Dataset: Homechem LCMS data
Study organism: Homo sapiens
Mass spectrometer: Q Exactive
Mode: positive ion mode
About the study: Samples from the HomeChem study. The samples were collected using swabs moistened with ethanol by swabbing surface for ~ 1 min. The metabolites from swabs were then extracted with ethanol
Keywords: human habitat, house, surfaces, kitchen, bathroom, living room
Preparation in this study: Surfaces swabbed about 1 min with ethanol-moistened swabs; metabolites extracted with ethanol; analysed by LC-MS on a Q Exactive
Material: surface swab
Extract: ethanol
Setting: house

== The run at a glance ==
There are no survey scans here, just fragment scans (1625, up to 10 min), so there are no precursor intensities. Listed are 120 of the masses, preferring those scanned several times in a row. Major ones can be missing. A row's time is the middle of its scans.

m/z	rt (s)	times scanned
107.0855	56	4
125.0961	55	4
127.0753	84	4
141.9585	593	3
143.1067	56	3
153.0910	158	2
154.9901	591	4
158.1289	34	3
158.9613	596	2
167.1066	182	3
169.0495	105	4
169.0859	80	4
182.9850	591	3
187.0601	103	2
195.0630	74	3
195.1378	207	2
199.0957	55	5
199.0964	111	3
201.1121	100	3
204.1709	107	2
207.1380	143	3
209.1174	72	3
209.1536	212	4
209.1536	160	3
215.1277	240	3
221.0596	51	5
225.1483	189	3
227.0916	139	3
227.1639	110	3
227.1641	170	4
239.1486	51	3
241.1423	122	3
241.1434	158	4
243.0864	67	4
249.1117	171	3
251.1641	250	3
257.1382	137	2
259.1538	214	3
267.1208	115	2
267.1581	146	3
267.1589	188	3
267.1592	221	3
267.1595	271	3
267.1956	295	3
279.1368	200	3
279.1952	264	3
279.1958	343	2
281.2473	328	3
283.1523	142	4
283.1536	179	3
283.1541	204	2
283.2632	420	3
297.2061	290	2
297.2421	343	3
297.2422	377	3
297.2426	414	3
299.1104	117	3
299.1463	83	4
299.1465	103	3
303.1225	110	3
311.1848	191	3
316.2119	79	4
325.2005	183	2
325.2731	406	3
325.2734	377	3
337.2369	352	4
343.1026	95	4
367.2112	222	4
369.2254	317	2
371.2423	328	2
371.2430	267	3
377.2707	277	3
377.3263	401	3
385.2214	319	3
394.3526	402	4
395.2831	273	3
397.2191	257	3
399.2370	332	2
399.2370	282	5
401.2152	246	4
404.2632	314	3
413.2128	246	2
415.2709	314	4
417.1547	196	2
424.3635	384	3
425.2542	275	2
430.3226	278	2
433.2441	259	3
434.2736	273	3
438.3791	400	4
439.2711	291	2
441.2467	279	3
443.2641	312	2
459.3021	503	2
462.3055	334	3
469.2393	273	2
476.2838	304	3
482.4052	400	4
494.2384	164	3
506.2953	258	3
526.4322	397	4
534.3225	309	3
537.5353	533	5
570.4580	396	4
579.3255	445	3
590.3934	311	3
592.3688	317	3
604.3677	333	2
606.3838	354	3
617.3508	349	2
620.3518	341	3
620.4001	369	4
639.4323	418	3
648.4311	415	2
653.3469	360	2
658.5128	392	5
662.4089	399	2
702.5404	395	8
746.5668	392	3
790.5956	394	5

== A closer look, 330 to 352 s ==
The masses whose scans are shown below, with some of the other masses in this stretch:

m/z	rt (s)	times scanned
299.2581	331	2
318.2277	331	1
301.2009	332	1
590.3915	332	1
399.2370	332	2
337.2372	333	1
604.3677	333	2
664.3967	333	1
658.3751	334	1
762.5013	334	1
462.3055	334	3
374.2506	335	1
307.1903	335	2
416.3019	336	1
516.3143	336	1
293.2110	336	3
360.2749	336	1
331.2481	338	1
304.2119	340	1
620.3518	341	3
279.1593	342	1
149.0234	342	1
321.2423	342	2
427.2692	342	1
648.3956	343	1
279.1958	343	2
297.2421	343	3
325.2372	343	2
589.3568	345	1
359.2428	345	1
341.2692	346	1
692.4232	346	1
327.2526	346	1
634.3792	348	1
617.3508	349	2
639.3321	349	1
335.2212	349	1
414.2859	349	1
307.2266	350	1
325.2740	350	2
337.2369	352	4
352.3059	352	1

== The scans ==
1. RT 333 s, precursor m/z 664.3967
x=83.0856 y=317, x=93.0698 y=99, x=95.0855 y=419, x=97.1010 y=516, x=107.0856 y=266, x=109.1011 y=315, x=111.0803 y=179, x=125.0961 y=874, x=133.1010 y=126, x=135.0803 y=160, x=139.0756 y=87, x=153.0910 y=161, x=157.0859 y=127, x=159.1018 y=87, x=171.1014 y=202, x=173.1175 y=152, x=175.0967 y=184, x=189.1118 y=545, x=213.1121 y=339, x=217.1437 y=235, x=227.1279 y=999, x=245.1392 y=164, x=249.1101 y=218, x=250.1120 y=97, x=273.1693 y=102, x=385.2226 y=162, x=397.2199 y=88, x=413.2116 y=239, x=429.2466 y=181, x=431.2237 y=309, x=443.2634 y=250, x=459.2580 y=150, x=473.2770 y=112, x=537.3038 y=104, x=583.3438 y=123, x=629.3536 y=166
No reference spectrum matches. No confident formula. Small ions: 173.1175 C9H17O3+, 159.1018 C8H15O3+, 157.0859 C8H13O3+, 133.1010 C10H13+, 111.0803 C7H11O+, 109.1011 C8H13+, 107.0856 C8H11+, 97.1010 C7H13+, 95.0855 C7H11+, 93.0698 C7H9+, 83.0856 C6H11+.

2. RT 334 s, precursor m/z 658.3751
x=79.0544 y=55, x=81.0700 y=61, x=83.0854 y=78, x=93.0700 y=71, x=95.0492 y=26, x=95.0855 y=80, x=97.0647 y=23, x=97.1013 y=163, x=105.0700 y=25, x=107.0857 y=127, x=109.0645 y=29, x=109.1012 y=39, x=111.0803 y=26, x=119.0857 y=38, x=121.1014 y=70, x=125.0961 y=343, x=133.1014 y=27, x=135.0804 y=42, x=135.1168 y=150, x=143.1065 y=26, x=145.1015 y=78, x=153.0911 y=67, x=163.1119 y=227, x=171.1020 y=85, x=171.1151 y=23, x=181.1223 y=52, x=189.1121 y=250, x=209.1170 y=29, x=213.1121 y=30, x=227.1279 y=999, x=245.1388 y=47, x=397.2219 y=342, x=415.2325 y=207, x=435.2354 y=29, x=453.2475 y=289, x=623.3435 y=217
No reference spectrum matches. No confident formula. Small ions: 171.1020 C9H15O3+, 163.1119 C11H15O+, 145.1015 C11H13+, 135.1168 C10H15+, 107.0857 C8H11+, 97.1013 C7H13+, 95.0855 C7H11+, 93.0700 C7H9+, 83.0854 C6H11+, 81.0700 C6H9+, 79.0544 C6H7+.

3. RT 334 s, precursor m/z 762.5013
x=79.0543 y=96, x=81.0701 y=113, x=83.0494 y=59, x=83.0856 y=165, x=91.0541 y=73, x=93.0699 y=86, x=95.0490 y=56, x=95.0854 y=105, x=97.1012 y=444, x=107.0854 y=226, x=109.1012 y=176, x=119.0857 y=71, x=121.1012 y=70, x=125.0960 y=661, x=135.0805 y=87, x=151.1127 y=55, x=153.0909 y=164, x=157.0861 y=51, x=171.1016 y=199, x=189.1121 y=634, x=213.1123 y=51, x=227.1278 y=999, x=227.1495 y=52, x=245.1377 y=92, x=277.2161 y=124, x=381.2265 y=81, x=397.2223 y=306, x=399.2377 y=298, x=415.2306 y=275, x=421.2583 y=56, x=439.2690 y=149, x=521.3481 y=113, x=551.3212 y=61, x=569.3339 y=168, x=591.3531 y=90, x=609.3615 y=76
Likely formula C39H68O13 ([M+NH4]+, ion C39H72NO13+). Confidence 0.74.
Assigned peaks: 79.0543: C6H7+; 81.0701: C6H9+; 83.0494: C5H7O+; 83.0856: C6H11+; 91.0541: C7H7+; 93.0699: C7H9+; 95.0490: C6H7O+; 95.0854: C7H11+; 97.1012: C7H13+; 107.0854: C8H11+; 109.1012: C8H13+; 119.0857: C9H11+; 153.0909: C9H13O2+; 157.0861: C8H13O3+; 171.1016: C9H15O3+; 189.1121: C9H17O4+; 213.1123: C11H17O4+; 227.1278: C12H19O4+; 245.1377: C12H21O5+; 277.2161: C18H29O2+; 381.2265: C21H33O6+; 397.2223: C21H33O7+; 399.2377: C21H35O7+; 415.2306: C21H35O8+; 439.2690: C24H39O7+

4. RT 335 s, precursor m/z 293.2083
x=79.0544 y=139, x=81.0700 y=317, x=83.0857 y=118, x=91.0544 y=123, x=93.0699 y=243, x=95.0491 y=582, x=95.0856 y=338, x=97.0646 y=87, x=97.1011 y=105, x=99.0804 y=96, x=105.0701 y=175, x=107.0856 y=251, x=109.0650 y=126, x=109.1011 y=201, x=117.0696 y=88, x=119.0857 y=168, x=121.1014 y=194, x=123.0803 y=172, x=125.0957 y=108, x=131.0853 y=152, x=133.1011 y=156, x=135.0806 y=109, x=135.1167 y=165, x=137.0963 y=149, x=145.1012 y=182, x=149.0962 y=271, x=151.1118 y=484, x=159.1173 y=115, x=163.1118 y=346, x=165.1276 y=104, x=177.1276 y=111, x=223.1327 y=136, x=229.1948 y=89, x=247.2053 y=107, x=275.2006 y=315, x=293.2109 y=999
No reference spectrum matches. Formula candidates: C16H30NaO3+, score 0.11. Small ions: 109.1011 C8H13+, 99.0804 C6H11O+, 97.1011 C7H13+, 97.0646 C6H9O+, 95.0856 C7H11+, 93.0699 C7H9+, 91.0544 C7H7+, 83.0857 C6H11+, 81.0700 C6H9+, 79.0544 C6H7+.

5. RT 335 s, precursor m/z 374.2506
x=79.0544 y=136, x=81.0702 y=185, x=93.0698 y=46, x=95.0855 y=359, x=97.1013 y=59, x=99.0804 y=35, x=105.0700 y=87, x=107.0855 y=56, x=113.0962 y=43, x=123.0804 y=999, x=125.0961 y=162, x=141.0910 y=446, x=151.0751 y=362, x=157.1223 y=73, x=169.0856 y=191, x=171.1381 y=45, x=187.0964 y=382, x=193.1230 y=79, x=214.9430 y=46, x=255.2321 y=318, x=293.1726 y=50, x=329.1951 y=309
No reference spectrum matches. No confident formula. Small ions: 157.1223 C9H17O2+, 141.0910 C8H13O2+, 107.0855 C8H11+, 105.0700 C8H9+, 97.1013 C7H13+, 95.0855 C7H11+, 81.0702 C6H9+, 79.0544 C6H7+.

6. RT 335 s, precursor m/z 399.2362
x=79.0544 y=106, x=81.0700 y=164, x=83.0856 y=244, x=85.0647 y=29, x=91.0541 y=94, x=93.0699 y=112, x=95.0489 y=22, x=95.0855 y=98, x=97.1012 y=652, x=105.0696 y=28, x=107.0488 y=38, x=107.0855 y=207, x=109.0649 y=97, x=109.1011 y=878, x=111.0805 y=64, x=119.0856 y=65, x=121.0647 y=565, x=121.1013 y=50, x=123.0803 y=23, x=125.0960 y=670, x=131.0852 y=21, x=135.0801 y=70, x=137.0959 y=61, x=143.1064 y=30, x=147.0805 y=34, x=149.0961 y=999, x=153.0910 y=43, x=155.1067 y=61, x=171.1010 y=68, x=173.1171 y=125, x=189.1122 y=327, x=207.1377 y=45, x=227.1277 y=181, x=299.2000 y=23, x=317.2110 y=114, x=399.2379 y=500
Tentative composition C21H35O7+. Possibly formed in the source. Confidence 0.88.
Assigned peaks: 79.0544: C6H7+; 81.0700: C6H9+; 83.0856: C6H11+; 91.0541: C7H7+; 93.0699: C7H9+; 95.0855: C7H11+; 97.1012: C7H13+; 107.0855: C8H11+; 109.0649: C7H9O+; 109.1011: C8H13+; 111.0805: C7H11O+; 119.0856: C9H11+; 121.0647: C8H9O+; 137.0959: C9H13O+; 149.0961: C10H13O+; 153.0910: C9H13O2+; 155.1067: C9H15O2+; 171.1010: C9H15O3+; 173.1171: C9H17O3+; 189.1122: C9H17O4+; 207.1377: C13H19O2+; 227.1277: C12H19O4+; 317.2110: C20H29O3+; 399.2379: C21H35O7+ precursor

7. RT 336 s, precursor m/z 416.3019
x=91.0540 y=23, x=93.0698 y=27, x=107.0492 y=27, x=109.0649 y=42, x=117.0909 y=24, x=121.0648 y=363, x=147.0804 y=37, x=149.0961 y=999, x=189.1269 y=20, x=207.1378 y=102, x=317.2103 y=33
Tentative composition C22H42NO6+. Confidence 0.67.
Assigned peaks: 109.0649: C7H9O+; 121.0648: C8H9O+; 149.0961: C10H13O+; 207.1378: C13H19O2+

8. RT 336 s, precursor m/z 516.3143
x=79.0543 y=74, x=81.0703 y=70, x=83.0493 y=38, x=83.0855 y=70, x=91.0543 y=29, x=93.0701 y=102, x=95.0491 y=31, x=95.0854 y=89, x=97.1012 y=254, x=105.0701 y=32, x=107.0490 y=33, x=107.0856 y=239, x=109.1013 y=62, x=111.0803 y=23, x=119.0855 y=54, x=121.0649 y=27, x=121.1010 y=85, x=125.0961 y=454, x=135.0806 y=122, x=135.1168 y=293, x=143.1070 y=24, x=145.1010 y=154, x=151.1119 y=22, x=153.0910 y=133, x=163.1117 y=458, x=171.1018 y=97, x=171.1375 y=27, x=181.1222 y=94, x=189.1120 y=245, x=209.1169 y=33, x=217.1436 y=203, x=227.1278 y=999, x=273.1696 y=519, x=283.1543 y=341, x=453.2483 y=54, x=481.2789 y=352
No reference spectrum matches. Formula candidates: C26H46NO9+, score 0.19. Mass differences fit H2O + NH3 to 481.2789. Small ions: 171.1018 C9H15O3+, 163.1117 C11H15O+, 145.1010 C11H13+, 135.1168 C10H15+, 119.0855 C9H11+, 109.1013 C8H13+, 107.0856 C8H11+, 97.1012 C7H13+, 95.0854 C7H11+, 93.0701 C7H9+, 83.0855 C6H11+, 81.0703 C6H9+, 79.0543 C6H7+.

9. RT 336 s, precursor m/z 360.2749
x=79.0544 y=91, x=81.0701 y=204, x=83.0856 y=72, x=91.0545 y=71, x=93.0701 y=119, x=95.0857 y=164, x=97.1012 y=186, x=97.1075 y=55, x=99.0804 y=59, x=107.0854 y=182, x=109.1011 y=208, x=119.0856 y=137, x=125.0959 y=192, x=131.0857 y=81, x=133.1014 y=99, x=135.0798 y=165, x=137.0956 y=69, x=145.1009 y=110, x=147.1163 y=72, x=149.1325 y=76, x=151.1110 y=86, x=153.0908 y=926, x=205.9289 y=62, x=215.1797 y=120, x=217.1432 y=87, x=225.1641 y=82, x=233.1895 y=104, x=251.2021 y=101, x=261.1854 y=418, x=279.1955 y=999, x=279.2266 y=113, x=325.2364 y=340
Likely formula C19H34O5 ([M+NH4]+, ion C19H38NO5+). Confidence 0.82.
Candidates for C19H34O5 [M+NH4]+, with the chance of each: CCOC(=O)CCCCCCCC(=O)CCCCCCCC(=O)O (in silico) 12%; none of these 88%
Assigned peaks: 79.0544: C6H7+; 81.0701: C6H9+; 83.0856: C6H11+; 91.0545: C7H7+; 93.0701: C7H9+; 95.0857: C7H11+; 97.1012: C7H13+; 99.0804: C6H11O+; 107.0854: C8H11+; 109.1011: C8H13+; 119.0856: C9H11+; 131.0857: C10H11+; 133.1014: C10H13+; 137.0956: C9H13O+; 145.1009: C11H13+; 147.1163: C11H15+; 149.1325: C11H17+; 151.1110: C10H15O+; 153.0908: C9H13O2+; 215.1797: C16H23+; 217.1432: C11H21O4+; 233.1895: C16H25O+; 261.1854: C17H25O2+; 279.1955: C17H27O3+; 325.2364: C19H33O4+ (H2O + NH3 lost)

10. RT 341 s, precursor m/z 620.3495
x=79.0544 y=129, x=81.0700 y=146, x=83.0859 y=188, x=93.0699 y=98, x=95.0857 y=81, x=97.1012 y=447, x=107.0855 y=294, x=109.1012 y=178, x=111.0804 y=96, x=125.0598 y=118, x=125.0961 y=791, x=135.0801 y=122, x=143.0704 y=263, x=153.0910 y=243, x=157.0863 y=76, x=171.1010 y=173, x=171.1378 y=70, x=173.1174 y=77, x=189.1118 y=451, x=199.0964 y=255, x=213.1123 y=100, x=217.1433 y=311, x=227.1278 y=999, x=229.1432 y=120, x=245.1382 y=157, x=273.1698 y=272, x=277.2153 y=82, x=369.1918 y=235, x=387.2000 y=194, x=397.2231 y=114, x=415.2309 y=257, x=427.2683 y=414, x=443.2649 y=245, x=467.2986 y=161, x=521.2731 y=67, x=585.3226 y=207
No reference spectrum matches. No confident formula. Small ions: 173.1174 C9H17O3+, 157.0863 C8H13O3+, 143.0704 C7H11O3+, 125.0598 C7H9O2+, 111.0804 C7H11O+, 109.1012 C8H13+, 107.0855 C8H11+, 97.1012 C7H13+, 95.0857 C7H11+, 93.0699 C7H9+, 83.0859 C6H11+, 81.0700 C6H9+, 79.0544 C6H7+.

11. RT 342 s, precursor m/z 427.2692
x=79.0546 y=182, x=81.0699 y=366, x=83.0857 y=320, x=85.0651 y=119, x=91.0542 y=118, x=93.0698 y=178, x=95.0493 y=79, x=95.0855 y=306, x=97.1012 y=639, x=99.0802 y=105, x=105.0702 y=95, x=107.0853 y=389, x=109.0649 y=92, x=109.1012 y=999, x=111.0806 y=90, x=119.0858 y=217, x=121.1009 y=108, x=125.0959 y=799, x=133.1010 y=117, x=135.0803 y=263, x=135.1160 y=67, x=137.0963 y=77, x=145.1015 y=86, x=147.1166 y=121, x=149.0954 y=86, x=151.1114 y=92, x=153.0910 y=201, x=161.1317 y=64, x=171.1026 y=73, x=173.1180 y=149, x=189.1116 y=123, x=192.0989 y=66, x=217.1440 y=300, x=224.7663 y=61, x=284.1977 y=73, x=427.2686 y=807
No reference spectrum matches. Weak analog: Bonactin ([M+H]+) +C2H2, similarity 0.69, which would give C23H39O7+. Formula candidates: C23H39O7+, score 0.83. If C23H39O7+: assigned product ions: 217.1440 C11H21O4+, 189.1116 C9H17O4+, 173.1180 C9H17O3+, 161.1317 C12H17+, 153.0910 C9H13O2+, 151.1114 C10H15O+, 149.0954 C10H13O+, 147.1166 C11H15+, 145.1015 C11H13+, 137.0963 C9H13O+, 135.1160 C10H15+, 133.1010 C10H13+, 119.0858 C9H11+, 111.0806 C7H11O+, 109.1012 C8H13+, 109.0649 C7H9O+, 107.0853 C8H11+, 105.0702 C8H9+, 99.0802 C6H11O+, 97.1012 C7H13+, 95.0855 C7H11+, 95.0493 C6H7O+, 93.0698 C7H9+, 91.0542 C7H7+, 85.0651 C5H9O+, 83.0857 C6H11+, 81.0699 C6H9+, 79.0546 C6H7+.

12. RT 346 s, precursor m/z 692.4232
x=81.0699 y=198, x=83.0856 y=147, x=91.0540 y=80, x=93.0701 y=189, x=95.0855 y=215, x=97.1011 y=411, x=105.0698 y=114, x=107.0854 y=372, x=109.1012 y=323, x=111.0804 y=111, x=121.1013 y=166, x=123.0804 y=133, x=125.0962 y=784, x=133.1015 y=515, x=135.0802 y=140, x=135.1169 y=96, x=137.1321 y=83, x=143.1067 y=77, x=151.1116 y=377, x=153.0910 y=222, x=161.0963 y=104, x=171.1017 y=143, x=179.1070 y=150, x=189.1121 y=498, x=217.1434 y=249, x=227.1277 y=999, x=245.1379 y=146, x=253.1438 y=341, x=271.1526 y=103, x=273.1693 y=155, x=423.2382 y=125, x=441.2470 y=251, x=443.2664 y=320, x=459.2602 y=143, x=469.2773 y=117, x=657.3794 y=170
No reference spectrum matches. Formula candidates: C34H62NO13+, score 0.21. Small ions: 171.1017 C9H15O3+, 151.1116 C10H15O+, 143.1067 C8H15O2+, 137.1321 C10H17+, 135.1169 C10H15+, 133.1015 C10H13+, 111.0804 C7H11O+, 109.1012 C8H13+, 107.0854 C8H11+, 105.0698 C8H9+, 97.1011 C7H13+, 95.0855 C7H11+, 93.0701 C7H9+, 91.0540 C7H7+, 83.0856 C6H11+, 81.0699 C6H9+.

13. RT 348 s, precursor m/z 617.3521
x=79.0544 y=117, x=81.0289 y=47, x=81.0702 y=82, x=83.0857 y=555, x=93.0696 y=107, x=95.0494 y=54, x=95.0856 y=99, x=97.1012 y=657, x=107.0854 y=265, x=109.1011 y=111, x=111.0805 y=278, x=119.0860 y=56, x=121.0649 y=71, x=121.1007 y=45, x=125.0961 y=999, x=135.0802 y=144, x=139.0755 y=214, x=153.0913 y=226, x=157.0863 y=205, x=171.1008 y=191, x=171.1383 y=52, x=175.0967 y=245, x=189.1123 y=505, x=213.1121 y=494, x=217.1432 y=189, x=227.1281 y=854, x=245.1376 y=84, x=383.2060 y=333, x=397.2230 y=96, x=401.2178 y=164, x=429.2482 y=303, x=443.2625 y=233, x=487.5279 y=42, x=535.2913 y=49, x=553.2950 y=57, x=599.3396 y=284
Tentative composition C31H53O12+. This ion alone may not settle the call. Confidence 0.85.
Assigned peaks: 79.0544: C6H7+; 81.0702: C6H9+; 83.0857: C6H11+; 93.0696: C7H9+; 95.0494: C6H7O+; 95.0856: C7H11+; 97.1012: C7H13+; 107.0854: C8H11+; 109.1011: C8H13+; 111.0805: C7H11O+; 119.0860: C9H11+; 121.0649: C8H9O+; 139.0755: C8H11O2+; 153.0913: C9H13O2+; 157.0863: C8H13O3+; 171.1008: C9H15O3+; 171.1383: C10H19O2+; 175.0967: C8H15O4+; 189.1123: C9H17O4+; 213.1121: C11H17O4+; 217.1432: C11H21O4+; 227.1281: C12H19O4+; 245.1376: C12H21O5+; 383.2060: C20H31O7+; 397.2230: C21H33O7+; 401.2178: C20H33O8+; 429.2482: C22H37O8+; 443.2625: C23H39O8+; 535.2913: C29H43O9+; 599.3396: C31H51O11+ (H2O lost)

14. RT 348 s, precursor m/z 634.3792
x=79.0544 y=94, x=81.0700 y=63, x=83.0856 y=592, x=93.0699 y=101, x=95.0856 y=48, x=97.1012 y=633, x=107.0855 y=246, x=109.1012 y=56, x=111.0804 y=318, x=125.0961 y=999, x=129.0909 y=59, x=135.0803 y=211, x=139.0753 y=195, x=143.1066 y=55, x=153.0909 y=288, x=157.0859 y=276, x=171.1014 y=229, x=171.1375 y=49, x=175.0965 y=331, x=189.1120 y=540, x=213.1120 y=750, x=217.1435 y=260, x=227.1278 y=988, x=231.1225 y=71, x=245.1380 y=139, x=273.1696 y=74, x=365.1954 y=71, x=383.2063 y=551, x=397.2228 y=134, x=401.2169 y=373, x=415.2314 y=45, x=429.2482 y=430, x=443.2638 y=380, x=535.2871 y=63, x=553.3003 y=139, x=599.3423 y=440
Likely formula C31H52O12 ([M+NH4]+, ion C31H56NO12+). Confidence 0.88.
Assigned peaks: 79.0544: C6H7+; 81.0700: C6H9+; 83.0856: C6H11+; 93.0699: C7H9+; 95.0856: C7H11+; 97.1012: C7H13+; 107.0855: C8H11+; 109.1012: C8H13+; 111.0804: C7H11O+; 129.0909: C7H13O2+; 139.0753: C8H11O2+; 143.1066: C8H15O2+; 153.0909: C9H13O2+; 157.0859: C8H13O3+; 171.1014: C9H15O3+; 171.1375: C10H19O2+; 175.0965: C8H15O4+; 189.1120: C9H17O4+; 213.1120: C11H17O4+; 217.1435: C11H21O4+; 227.1278: C12H19O4+; 231.1225: C11H19O5+; 245.1380: C12H21O5+; 273.1696: C14H25O5+; 383.2063: C20H31O7+; 397.2228: C21H33O7+; 401.2169: C20H33O8+; 415.2314: C21H35O8+; 429.2482: C22H37O8+; 443.2638: C23H39O8+; 553.3003: C29H45O10+; 599.3423: C31H51O11+ (H2O + NH3 lost)

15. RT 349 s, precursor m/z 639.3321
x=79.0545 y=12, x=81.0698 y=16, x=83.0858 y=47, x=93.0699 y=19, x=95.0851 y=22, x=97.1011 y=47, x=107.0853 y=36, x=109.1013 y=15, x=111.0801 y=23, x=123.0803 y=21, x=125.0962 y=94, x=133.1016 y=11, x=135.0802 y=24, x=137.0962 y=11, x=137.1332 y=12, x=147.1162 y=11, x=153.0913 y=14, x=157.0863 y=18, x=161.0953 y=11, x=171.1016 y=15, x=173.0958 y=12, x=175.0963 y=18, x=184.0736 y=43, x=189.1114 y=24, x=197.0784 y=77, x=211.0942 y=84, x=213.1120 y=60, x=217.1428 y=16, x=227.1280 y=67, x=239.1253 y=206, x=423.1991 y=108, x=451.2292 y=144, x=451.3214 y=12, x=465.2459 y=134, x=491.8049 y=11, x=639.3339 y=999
Elutes with scan 14, and the two masses fit one molecule, C31H52O12, as [M+NH4]+ there and [M+Na]+ here. The ion is then C31H52NaO12+.
Assigned peaks: 79.0545: C6H7+; 81.0698: C6H9+; 83.0858: C6H11+; 93.0699: C7H9+; 95.0851: C7H11+; 97.1011: C7H13+; 107.0853: C8H11+; 109.1013: C8H13+; 111.0801: C7H11O+; 133.1016: C10H13+; 137.0962: C9H13O+; 137.1332: C10H17+; 147.1162: C11H15+; 153.0913: C9H13O2+; 157.0863: C8H13O3+; 161.0953: C11H13O+; 171.1016: C9H15O3+; 173.0958: C12H13O+; 175.0963: C8H15O4+; 189.1114: C9H17O4+; 197.0784: C8H14NaO4+; 211.0942: C9H16NaO4+; 213.1120: C11H17O4+; 217.1428: C11H21O4+; 227.1280: C12H19O4+; 239.1253: C11H20NaO4+; 423.1991: C20H32NaO8+; 451.2292: C22H36NaO8+; 451.3214: C30H43O3+; 465.2459: C23H38NaO8+; 639.3339: C31H52NaO12+ precursor

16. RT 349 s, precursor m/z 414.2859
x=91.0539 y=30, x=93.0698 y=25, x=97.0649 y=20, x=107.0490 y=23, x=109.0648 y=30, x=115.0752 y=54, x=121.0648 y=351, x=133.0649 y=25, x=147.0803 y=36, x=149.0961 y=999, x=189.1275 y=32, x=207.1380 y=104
Tentative composition C22H40NO6+. This ion alone may not settle the call. Confidence 0.59.
Assigned peaks: 115.0752: C6H11O2+; 121.0648: C8H9O+; 149.0961: C10H13O+; 207.1380: C13H19O2+

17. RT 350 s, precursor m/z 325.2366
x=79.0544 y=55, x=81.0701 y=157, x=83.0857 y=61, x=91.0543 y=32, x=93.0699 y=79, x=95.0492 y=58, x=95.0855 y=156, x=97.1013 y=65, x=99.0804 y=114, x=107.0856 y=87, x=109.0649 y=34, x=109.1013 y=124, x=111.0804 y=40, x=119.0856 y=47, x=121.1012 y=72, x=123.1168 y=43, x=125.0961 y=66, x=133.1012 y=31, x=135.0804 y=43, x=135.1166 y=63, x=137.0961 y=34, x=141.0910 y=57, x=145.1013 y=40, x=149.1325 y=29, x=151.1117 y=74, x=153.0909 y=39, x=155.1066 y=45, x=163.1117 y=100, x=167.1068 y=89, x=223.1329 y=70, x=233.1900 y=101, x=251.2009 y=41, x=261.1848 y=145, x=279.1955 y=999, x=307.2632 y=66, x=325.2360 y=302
A weak lead: FA 17:3;O2 ethyl ester, C19H32O4, [M+H]+. Confidence 0.57.
Assigned peaks: 79.0544: C6H7+; 81.0701: C6H9+; 83.0857: C6H11+; 93.0699: C7H9+; 95.0492: C6H7O+; 95.0855: C7H11+; 97.1013: C7H13+; 99.0804: C6H11O+; 107.0856: C8H11+; 109.1013: C8H13+; 119.0856: C9H11+; 123.1168: C9H15+; 135.1166: C10H15+; 141.0910: C8H13O2+; 145.1013: C11H13+; 151.1117: C10H15O+; 155.1066: C9H15O2+; 163.1117: C11H15O+; 167.1068: C10H15O2+; 223.1329: C13H19O3+; 233.1900: C16H25O+ (C3H8O3 lost); 251.2009: C16H27O2+ (C3H6O2 lost); 261.1848: C17H25O2+; 279.1955: C17H27O3+ (C2H6O lost); 325.2360: C19H33O4+ precursor

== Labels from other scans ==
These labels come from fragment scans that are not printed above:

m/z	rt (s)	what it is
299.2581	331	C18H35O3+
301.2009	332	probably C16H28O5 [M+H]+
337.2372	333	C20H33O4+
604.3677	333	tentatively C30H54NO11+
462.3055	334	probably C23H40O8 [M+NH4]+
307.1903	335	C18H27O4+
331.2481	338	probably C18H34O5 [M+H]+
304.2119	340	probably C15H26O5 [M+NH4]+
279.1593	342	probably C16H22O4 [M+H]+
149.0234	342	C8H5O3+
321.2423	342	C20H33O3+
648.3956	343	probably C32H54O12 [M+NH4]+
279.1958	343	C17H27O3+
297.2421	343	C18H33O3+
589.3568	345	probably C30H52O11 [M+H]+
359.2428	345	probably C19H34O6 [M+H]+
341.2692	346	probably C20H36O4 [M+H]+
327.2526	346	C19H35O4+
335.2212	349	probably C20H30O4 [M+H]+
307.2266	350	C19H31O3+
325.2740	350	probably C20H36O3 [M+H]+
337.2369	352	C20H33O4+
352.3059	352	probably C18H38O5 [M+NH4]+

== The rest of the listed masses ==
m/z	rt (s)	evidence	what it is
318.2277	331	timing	probably [M+NH4]+ of the molecule that gives 301.2009 (C16H28O5)
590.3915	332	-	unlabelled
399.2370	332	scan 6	tentatively C21H35O7+
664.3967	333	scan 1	unlabelled
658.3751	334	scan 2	unlabelled
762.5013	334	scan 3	probably C39H68O13 [M+NH4]+
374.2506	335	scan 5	unlabelled
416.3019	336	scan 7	tentatively C22H42NO6+
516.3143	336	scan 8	unlabelled
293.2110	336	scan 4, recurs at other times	unlabelled (perhaps background, or a peak's tail)
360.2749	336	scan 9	probably C19H34O5 [M+NH4]+
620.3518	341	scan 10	unlabelled
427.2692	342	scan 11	unlabelled
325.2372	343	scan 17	tentatively FA 17:3;O2 ethyl ester, C19H32O4 [M+H]+
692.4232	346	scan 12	unlabelled
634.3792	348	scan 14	probably C31H52O12 [M+NH4]+
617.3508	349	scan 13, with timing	probably [M+H]+ of the molecule that gives 634.3792 (C31H52O12)
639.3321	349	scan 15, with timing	probably [M+Na]+ of the molecule that gives 634.3792 (C31H52O12)
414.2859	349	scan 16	tentatively C22H40NO6+

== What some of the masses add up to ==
- At 332 s, 2 masses probably come from one molecule, C16H28O5: 301.2009 [M+H]+ and 318.2277 [M+NH4]+.
- At 348 s, 3 masses probably come from one molecule, C31H52O12: 634.3792 [M+NH4]+, 617.3508 [M+H]+ and 639.3321 [M+Na]+.